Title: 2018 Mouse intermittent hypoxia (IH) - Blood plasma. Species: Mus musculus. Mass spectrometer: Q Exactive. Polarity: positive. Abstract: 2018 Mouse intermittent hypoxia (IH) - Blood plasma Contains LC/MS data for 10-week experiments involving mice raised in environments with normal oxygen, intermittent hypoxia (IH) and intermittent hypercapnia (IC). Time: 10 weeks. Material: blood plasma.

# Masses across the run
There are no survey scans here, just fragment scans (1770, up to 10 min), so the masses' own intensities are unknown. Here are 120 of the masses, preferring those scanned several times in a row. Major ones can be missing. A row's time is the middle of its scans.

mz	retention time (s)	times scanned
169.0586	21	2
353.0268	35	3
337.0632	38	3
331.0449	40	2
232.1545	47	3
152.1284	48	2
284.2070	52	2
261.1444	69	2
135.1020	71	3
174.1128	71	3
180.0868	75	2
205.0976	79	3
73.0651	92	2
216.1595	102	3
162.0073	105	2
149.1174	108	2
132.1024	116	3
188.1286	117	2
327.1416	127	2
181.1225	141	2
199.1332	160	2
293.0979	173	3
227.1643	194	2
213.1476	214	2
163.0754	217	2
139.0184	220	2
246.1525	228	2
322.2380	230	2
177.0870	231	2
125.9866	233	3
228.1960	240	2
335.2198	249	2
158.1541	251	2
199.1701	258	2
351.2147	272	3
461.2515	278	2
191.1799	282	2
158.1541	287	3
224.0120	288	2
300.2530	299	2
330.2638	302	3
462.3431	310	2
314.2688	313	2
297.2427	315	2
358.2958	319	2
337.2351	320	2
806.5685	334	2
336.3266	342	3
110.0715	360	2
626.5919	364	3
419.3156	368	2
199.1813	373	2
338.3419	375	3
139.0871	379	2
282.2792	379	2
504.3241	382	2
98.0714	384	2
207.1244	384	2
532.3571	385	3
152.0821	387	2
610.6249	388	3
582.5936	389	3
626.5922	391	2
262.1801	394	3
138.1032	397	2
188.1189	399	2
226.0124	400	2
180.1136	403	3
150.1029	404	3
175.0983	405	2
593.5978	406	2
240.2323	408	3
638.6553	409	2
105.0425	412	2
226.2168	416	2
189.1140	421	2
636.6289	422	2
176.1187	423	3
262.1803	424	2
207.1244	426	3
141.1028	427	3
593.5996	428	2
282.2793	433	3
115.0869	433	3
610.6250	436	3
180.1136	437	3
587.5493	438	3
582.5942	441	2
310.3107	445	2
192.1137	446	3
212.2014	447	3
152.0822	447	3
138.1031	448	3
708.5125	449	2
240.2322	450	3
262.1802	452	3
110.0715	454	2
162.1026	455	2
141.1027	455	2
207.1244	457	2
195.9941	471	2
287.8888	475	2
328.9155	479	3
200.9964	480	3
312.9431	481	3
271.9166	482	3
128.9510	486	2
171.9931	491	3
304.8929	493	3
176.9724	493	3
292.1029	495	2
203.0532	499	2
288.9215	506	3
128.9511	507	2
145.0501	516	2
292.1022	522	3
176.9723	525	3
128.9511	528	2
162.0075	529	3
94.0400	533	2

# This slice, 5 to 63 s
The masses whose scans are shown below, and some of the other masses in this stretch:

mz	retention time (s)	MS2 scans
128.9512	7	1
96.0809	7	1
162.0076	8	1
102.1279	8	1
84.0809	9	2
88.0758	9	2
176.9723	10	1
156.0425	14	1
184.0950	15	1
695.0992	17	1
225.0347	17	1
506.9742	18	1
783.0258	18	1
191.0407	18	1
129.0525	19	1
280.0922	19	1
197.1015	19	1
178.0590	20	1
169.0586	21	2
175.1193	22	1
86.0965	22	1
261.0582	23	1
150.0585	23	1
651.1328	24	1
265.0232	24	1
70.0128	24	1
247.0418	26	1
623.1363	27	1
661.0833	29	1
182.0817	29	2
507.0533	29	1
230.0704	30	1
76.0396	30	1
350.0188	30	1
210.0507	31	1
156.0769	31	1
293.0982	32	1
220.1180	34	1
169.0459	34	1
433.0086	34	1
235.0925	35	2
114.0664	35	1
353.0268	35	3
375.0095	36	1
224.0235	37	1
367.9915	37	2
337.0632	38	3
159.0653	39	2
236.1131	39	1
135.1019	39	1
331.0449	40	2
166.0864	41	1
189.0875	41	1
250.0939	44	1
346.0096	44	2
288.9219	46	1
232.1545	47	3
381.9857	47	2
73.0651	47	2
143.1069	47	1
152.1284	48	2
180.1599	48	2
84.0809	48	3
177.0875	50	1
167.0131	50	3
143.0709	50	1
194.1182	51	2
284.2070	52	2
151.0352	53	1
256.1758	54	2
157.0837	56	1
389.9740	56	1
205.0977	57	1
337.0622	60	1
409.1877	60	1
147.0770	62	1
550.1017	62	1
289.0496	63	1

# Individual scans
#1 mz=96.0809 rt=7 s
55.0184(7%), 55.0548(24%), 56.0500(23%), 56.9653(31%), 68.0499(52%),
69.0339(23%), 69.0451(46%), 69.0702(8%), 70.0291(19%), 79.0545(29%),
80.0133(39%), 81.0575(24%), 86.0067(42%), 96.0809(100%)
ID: Composition C6H10N+; not identified further.

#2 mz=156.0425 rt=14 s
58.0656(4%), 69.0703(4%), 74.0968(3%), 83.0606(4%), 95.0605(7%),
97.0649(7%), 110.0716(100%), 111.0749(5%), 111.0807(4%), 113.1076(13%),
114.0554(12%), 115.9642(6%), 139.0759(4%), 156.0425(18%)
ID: Ion formula probably C3H11NO4P+. This spectrum alone may not be enough to confirm it. Much of the strong signal is not assigned to this ion.

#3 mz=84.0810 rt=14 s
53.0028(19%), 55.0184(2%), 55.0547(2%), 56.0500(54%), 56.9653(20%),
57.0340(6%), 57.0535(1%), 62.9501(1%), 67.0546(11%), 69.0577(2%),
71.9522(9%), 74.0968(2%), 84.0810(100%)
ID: Composition C5H10N+; not identified further. This scan alone may not settle the call. Estimated probability 0.97.
Chance of each structure for C5H11NO [M+H-H2O]+:
N-Butylformamide, CCCCNC=O: 8%
Pentanamide, CCCCC(N)=O: 4%
N-Isobutylformamide, CC(C)CNC=O: 3%
Diethylformamide, CCN(C=O)CC: 3%
none of these: 82%
Assigned peaks:
84.0810 = C5H10N+ precursor
67.0546 = C5H7+ (NH3 lost)
56.0500 = C3H6N+ (C2H4 lost)

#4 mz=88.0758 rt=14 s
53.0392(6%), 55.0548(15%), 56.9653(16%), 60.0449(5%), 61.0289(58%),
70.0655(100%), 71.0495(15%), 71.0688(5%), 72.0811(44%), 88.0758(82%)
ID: C4H10NO+; most likely C4H9NO as [M+H]+. No structure assigned.

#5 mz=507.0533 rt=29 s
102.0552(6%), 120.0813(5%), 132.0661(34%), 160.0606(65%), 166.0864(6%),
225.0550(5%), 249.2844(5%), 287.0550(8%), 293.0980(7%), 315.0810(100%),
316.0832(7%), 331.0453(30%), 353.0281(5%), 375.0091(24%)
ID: Small ions: 132.0661 C5H10NO3+, 102.0552 C4H8NO2+. Ranked ion formulas (unconfirmed): C21H19N2O9S2+ 0.19. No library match.

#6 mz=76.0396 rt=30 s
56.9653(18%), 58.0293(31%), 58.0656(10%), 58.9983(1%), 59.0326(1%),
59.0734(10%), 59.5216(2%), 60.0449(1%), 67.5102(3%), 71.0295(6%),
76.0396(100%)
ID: Likely Glycine, NCC(=O)O (C2H5NO2, [M+H]+).

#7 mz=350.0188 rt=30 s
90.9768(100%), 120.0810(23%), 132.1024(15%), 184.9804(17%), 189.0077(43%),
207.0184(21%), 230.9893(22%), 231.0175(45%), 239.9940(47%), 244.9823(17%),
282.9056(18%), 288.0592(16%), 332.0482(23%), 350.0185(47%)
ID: Small ions: 132.1024 C6H14NO2+, 120.0810 C8H10N+. Often a marker: 120.0810 (phenylalanine immonium); isomers are possible. Formula: undetermined. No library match.

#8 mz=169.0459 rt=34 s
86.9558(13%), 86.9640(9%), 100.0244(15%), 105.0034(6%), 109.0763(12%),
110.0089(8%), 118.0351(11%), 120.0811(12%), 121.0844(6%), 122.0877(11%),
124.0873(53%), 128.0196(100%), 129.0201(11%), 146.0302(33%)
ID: Formula: undetermined. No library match.

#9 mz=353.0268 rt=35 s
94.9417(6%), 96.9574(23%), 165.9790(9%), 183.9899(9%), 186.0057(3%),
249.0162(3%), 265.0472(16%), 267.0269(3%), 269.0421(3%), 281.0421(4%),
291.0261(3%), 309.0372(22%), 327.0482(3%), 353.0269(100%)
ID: Reads as calcium adduct ion (CaC10H14N2O8Na+). Estimated probability 0.81.

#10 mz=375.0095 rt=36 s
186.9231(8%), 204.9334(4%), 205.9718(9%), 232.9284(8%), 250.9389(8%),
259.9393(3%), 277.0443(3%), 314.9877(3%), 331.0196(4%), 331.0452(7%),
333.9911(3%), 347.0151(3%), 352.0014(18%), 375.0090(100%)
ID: Neutral losses: CO to 347.0151, CO2 to 331.0196, C2H4O2 to 314.9877. Formula: undetermined. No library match.

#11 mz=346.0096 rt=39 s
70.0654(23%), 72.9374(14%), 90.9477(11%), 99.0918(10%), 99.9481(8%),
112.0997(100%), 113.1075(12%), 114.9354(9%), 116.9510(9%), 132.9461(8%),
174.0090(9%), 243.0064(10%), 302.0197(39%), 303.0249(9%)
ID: Reads as iron adduct ion (FeC10H14N2O8+). Estimated probability 0.67.

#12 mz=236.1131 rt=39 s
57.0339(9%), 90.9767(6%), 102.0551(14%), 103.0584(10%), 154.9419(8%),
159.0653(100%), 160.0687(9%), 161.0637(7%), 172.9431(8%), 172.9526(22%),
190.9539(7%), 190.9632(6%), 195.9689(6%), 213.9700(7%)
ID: Likely triacetin, CC(=O)OCC(COC(C)=O)OC(C)=O (C9H14O6, [M+NH4]+). Estimated probability 0.89.
Chance of each structure for C9H14O6 [M+NH4]+:
triacetin, CC(=O)OCC(COC(C)=O)OC(C)=O: 89%
none of these: 11%
Assigned peaks:
159.0653 = C7H11O4+ (C2H7NO2 lost)
57.0339 = C3H5O+

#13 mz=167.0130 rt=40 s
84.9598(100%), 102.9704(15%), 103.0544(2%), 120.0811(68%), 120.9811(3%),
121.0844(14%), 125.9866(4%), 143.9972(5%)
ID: Reads as calcium adduct ion (CaC5H7N2O2+). Estimated probability 0.86.

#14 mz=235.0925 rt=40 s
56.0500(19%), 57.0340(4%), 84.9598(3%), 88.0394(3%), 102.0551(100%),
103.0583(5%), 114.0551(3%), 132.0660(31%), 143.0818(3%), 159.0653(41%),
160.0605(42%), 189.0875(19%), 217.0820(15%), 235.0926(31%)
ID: Tentatively Ethylenediaminetriacetic acid, O=C(O)CNCCN(CC(=O)O)CC(=O)O (C8H14N2O6, [M+H]+). Estimated probability 0.70. Likely class: Carboxylic acids and derivatives.
Chance of each structure for C8H14N2O6 [M+H]+:
Ethylenediaminetriacetic acid, O=C(O)CNCCN(CC(=O)O)CC(=O)O: 70%
none of these: 30%
Assigned peaks:
235.0926 = C8H15N2O6+ precursor
217.0820 = C8H13N2O5+ (H2O lost)
189.0875 = C7H13N2O4+ (CH2O2 lost)
160.0605 = C6H10NO4+ (C2H5NO2 lost)
159.0653 = C7H11O4+ (CH4N2O2 lost)
132.0660 = C5H10NO3+
102.0551 = C4H8NO2+
56.0500 = C3H6N+

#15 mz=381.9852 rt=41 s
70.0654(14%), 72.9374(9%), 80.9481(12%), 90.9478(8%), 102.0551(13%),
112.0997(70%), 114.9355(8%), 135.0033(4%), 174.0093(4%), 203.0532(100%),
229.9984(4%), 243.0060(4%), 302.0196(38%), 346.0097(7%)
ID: Neutral losses: HPO3 to 302.0196. Small ions: 102.0551 C4H8NO2+, 70.0654 C4H8N+. Formula: undetermined. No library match.

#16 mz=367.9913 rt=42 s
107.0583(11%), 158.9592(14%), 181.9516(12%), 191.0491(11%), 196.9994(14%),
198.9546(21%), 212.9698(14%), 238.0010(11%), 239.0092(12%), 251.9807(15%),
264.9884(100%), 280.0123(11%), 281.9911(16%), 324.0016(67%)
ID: Reads as iron adduct ion (FeC9H14NO11+). Estimated probability 0.80.

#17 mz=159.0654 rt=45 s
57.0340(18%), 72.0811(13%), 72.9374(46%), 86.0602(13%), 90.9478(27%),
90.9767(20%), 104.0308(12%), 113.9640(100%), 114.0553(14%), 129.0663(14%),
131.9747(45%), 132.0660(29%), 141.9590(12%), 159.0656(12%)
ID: Ion formula probably C7H11O4+. Much of the strong signal is not assigned to this ion.

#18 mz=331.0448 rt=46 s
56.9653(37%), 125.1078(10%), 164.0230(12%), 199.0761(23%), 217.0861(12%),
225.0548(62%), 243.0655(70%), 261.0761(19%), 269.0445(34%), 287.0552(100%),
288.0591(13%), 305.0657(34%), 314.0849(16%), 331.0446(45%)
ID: Neutral losses: CO2 to 287.0552. Small ions: 125.1078 C7H13N2+. Formula: undetermined. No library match.

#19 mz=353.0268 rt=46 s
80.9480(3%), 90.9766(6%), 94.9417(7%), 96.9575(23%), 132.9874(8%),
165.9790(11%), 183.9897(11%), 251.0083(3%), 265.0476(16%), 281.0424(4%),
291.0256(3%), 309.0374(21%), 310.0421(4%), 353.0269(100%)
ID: Reads as calcium adduct ion (CaC10H14N2O8Na+). This scan alone may not settle the call. Estimated probability 0.79.

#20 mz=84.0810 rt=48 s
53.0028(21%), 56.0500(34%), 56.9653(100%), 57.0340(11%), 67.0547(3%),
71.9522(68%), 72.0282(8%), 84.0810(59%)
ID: Composition C5H10N+; not identified further.

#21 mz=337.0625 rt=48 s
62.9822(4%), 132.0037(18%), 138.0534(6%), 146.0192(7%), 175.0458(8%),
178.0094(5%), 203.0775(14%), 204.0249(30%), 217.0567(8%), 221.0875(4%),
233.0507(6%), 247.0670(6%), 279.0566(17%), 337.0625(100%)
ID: Ranked ion formulas (unconfirmed): C9H13N4O10+ 0.34. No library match.

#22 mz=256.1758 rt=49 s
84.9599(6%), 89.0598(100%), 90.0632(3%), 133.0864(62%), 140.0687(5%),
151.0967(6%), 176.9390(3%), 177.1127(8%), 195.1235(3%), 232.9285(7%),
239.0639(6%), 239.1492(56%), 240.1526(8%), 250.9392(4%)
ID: Likely pentaethylene glycol, OCCOCCOCCOCCOCCO (C10H22O6, [M+NH4]+). Estimated probability 0.89. Likely class: Organooxygen compounds.
Chance of each structure for C10H22O6 [M+NH4]+:
pentaethylene glycol, OCCOCCOCCOCCOCCO: 89%
none of these: 11%
Assigned peaks:
239.1492 = C10H23O6+ (NH3 lost)
177.1127 = C8H17O4+
151.0967 = C6H15O4+
133.0864 = C6H13O3+
89.0598 = C4H9O2+

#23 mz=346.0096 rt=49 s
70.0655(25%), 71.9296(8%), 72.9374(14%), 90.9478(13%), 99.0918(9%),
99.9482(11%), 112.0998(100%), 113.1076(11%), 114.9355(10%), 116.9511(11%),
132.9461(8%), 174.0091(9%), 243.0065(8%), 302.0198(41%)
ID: Reads as iron adduct ion (FeC10H14N2O8+). Estimated probability 0.67.

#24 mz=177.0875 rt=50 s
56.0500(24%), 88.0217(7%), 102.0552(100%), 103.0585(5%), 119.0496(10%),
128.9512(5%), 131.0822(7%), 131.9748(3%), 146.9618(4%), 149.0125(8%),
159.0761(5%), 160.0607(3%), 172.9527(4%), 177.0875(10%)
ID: C6H13N2O4+; most likely C6H12N2O4 as [M+H]+. No structure assigned. This scan alone may not settle the call. Estimated probability 0.90.
Chance of each structure for C6H12N2O4 [M+H]+:
Ethylenediaminediacetic acid, O=C(O)CNCCNCC(=O)O: 41%
2-amino-3-(carboxymethylamino)butanoic acid, CC(NCC(=O)O)C(N)C(=O)O: 23%
2-amino-4-(2-aminoacetyl)oxybutanoic acid, NCC(=O)OCCC(N)C(=O)O: 5%
none of these: 31%
Assigned peaks:
177.0875 = C6H13N2O4+ precursor
159.0761 = C6H11N2O3+ (H2O lost)
131.0822 = C5H11N2O2+ (CH2O2 lost)
102.0552 = C4H8NO2+ (C2H5NO2 lost)
56.0500 = C3H6N+

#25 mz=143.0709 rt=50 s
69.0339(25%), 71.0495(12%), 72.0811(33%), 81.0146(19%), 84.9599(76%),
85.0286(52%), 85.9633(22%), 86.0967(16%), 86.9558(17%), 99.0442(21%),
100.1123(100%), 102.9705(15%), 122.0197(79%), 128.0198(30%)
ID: Small ions: 99.0442 C5H7O2+, 85.0286 C4H5O2+, 71.0495 C4H7O+, 69.0339 C4H5O+. Formula: undetermined. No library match.

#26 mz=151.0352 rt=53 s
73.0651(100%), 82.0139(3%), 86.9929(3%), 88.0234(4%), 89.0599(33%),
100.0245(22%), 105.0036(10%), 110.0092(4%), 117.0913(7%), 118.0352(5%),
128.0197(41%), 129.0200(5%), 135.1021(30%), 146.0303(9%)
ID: Formula: undetermined. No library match.

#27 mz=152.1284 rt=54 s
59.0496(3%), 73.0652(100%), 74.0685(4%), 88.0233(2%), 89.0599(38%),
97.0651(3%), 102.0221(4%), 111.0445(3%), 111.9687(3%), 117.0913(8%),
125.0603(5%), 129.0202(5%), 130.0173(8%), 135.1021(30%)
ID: Tentatively 2-(2-Ethoxyethoxy)ethanol, CCOCCOCCO (C6H14O3, [M+NH4]+). This scan alone may not settle the call. Estimated probability 0.64.
Chance of each structure for C6H14O3 [M+NH4]+:
2-(2-Ethoxyethoxy)ethanol, CCOCCOCCO: 64%
none of these: 36%
Assigned peaks:
135.1021 = C6H15O3+ (NH3 lost)
117.0913 = C6H13O2+ (H2O + NH3 lost)
89.0599 = C4H9O2+
73.0652 = C4H9O+

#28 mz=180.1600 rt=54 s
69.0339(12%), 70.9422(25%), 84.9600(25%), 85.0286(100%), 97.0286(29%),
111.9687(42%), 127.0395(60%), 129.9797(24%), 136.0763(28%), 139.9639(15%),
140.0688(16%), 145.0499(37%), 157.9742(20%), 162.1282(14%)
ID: Formula: undetermined. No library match.

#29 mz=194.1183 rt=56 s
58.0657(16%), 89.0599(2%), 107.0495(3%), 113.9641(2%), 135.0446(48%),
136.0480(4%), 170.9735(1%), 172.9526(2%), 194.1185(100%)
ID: C11H16NO2+; most likely C11H16NO2 as [M]+. No structure assigned. Estimated probability 0.87.
Chance of each structure for C11H16NO2 [M]+:
(4-carboxyphenyl)methyl-trimethylazanium, C[N+](C)(C)Cc1ccc(C(=O)O)cc1: 55%
(3-carboxyphenyl)methyl-trimethylazanium, C[N+](C)(C)Cc1cccc(C(=O)O)c1: 6%
none of these: 39%
Assigned peaks:
194.1185 = C11H16NO2+ precursor
135.0446 = C8H7O2+ (C3H9N lost)
107.0495 = C7H7O+ (C4H9NO lost)
58.0657 = C3H8N+

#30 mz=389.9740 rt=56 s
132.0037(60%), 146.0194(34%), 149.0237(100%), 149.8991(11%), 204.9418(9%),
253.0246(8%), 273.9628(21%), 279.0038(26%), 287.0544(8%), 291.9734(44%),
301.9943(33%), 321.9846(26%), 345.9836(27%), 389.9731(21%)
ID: Neutral losses: CO2 to 345.9836. Ranked ion formulas (unconfirmed): C10H9NNaO12S+ 0.09. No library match.

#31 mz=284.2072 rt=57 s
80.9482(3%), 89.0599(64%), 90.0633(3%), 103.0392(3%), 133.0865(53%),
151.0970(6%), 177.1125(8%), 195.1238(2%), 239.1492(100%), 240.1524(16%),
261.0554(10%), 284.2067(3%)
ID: Tentatively 3,6,9,12,15-Pentaoxaheptadecan-1-ol, CCOCCOCCOCCOCCOCCO (C12H26O6, [M+NH4]+). Estimated probability 0.54. Likely class: Organooxygen compounds.
Chance of each structure for C12H26O6 [M+NH4]+:
3,6,9,12,15-Pentaoxaheptadecan-1-ol, CCOCCOCCOCCOCCOCCO: 54%
none of these: 46%
Assigned peaks:
284.2067 = C12H30NO6+ precursor
239.1492 = C10H23O6+ (C2H7N lost)
151.0970 = C6H15O4+
133.0865 = C6H13O3+
89.0599 = C4H9O2+

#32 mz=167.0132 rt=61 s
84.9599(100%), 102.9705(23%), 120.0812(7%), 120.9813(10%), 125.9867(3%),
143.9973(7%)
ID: Likely inorganic or metal-containing ion. Estimated probability 0.80.

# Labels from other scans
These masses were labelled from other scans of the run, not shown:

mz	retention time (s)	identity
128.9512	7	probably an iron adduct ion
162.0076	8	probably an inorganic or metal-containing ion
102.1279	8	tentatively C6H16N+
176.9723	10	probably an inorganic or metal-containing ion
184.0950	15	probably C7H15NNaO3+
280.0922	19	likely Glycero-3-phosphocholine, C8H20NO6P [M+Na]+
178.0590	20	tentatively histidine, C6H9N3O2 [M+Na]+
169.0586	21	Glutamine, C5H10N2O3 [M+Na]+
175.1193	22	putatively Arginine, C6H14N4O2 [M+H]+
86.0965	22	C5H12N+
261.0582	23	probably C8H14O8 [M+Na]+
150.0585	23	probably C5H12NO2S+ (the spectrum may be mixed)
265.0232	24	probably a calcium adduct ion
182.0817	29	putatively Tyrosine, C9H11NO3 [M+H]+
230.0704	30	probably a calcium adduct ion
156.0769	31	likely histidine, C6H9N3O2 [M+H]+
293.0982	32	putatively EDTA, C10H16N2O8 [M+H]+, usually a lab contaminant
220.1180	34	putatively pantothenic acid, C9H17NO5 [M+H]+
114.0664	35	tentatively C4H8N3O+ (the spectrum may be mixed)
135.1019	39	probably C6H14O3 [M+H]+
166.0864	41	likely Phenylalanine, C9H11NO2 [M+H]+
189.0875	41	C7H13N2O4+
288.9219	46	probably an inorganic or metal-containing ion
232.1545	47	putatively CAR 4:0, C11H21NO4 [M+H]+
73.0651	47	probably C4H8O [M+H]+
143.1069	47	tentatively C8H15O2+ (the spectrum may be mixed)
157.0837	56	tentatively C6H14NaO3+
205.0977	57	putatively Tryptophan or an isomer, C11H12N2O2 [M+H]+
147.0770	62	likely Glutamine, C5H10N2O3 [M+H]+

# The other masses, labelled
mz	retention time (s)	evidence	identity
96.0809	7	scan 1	probably C6H10N+
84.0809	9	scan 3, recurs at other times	probably C5H10N+ (perhaps background, or a peak's tail)
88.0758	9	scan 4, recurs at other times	probably C4H9NO [M+H]+ (perhaps background, or a peak's tail)
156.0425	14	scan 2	tentatively C3H11NO4P+ (the spectrum may be mixed)
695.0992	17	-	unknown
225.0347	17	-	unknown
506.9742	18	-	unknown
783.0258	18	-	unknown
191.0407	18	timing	probably [M+2Na-H]+ of the molecule that gives 169.0586 (Glutamine)
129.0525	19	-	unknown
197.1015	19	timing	probably [M+Na]+ of the molecule that gives 175.1193 (putatively Arginine)
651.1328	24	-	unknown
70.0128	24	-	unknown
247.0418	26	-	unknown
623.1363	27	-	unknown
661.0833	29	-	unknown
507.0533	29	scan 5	unknown
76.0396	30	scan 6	likely Glycine, C2H5NO2 [M+H]+
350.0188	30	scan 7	unknown
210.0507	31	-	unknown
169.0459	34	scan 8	unknown
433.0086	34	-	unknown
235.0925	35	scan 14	tentatively Ethylenediaminetriacetic acid, C8H14N2O6 [M+H]+
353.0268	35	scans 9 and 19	probably a calcium adduct ion
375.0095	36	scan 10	unknown
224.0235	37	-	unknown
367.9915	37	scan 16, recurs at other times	probably an iron adduct ion (perhaps background, or a peak's tail)
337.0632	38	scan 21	unknown
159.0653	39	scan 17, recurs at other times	tentatively C7H11O4+ (the spectrum may be mixed) (perhaps background, or a peak's tail)
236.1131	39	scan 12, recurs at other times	likely triacetin, C9H14O6 [M+NH4]+ (perhaps background, or a peak's tail)
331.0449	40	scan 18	unknown
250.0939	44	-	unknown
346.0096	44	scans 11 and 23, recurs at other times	probably an iron adduct ion (perhaps background, or a peak's tail)
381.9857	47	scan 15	unknown
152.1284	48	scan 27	tentatively 2-(2-Ethoxyethoxy)ethanol, C6H14O3 [M+NH4]+, usually a lab contaminant
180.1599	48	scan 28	unknown
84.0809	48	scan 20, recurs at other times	probably C5H10N+ (perhaps background, or a peak's tail)
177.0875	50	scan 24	probably C6H12N2O4 [M+H]+
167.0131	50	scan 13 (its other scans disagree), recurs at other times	probably a calcium adduct ion (perhaps background, or a peak's tail)
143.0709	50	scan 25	unknown
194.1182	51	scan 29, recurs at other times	probably C11H16NO2 [M]+ (perhaps background, or a peak's tail)
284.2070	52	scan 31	tentatively 3,6,9,12,15-Pentaoxaheptadecan-1-ol, C12H26O6 [M+NH4]+, usually a lab contaminant
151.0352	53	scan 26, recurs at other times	unknown (perhaps background, or a peak's tail)
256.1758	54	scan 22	likely pentaethylene glycol, C10H22O6 [M+NH4]+, usually a lab contaminant
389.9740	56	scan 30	unknown
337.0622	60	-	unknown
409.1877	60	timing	probably [2M+H]+ of the molecule that gives 205.0977 (putatively Tryptophan or an isomer)
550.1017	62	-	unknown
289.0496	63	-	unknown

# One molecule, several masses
- At 21 s, 2 masses probably come from one molecule, Glutamine (C5H10N2O3): 169.0586 [M+Na]+ and 191.0407 [M+2Na-H]+.
- At 22 s, 2 masses probably come from one molecule, putatively Arginine (C6H14N4O2): 175.1193 [M+H]+ and 197.1015 [M+Na]+.
- At 57 s, 2 masses probably come from one molecule, putatively Tryptophan or an isomer (C11H12N2O2): 205.0977 [M+H]+ and 409.1877 [2M+H]+.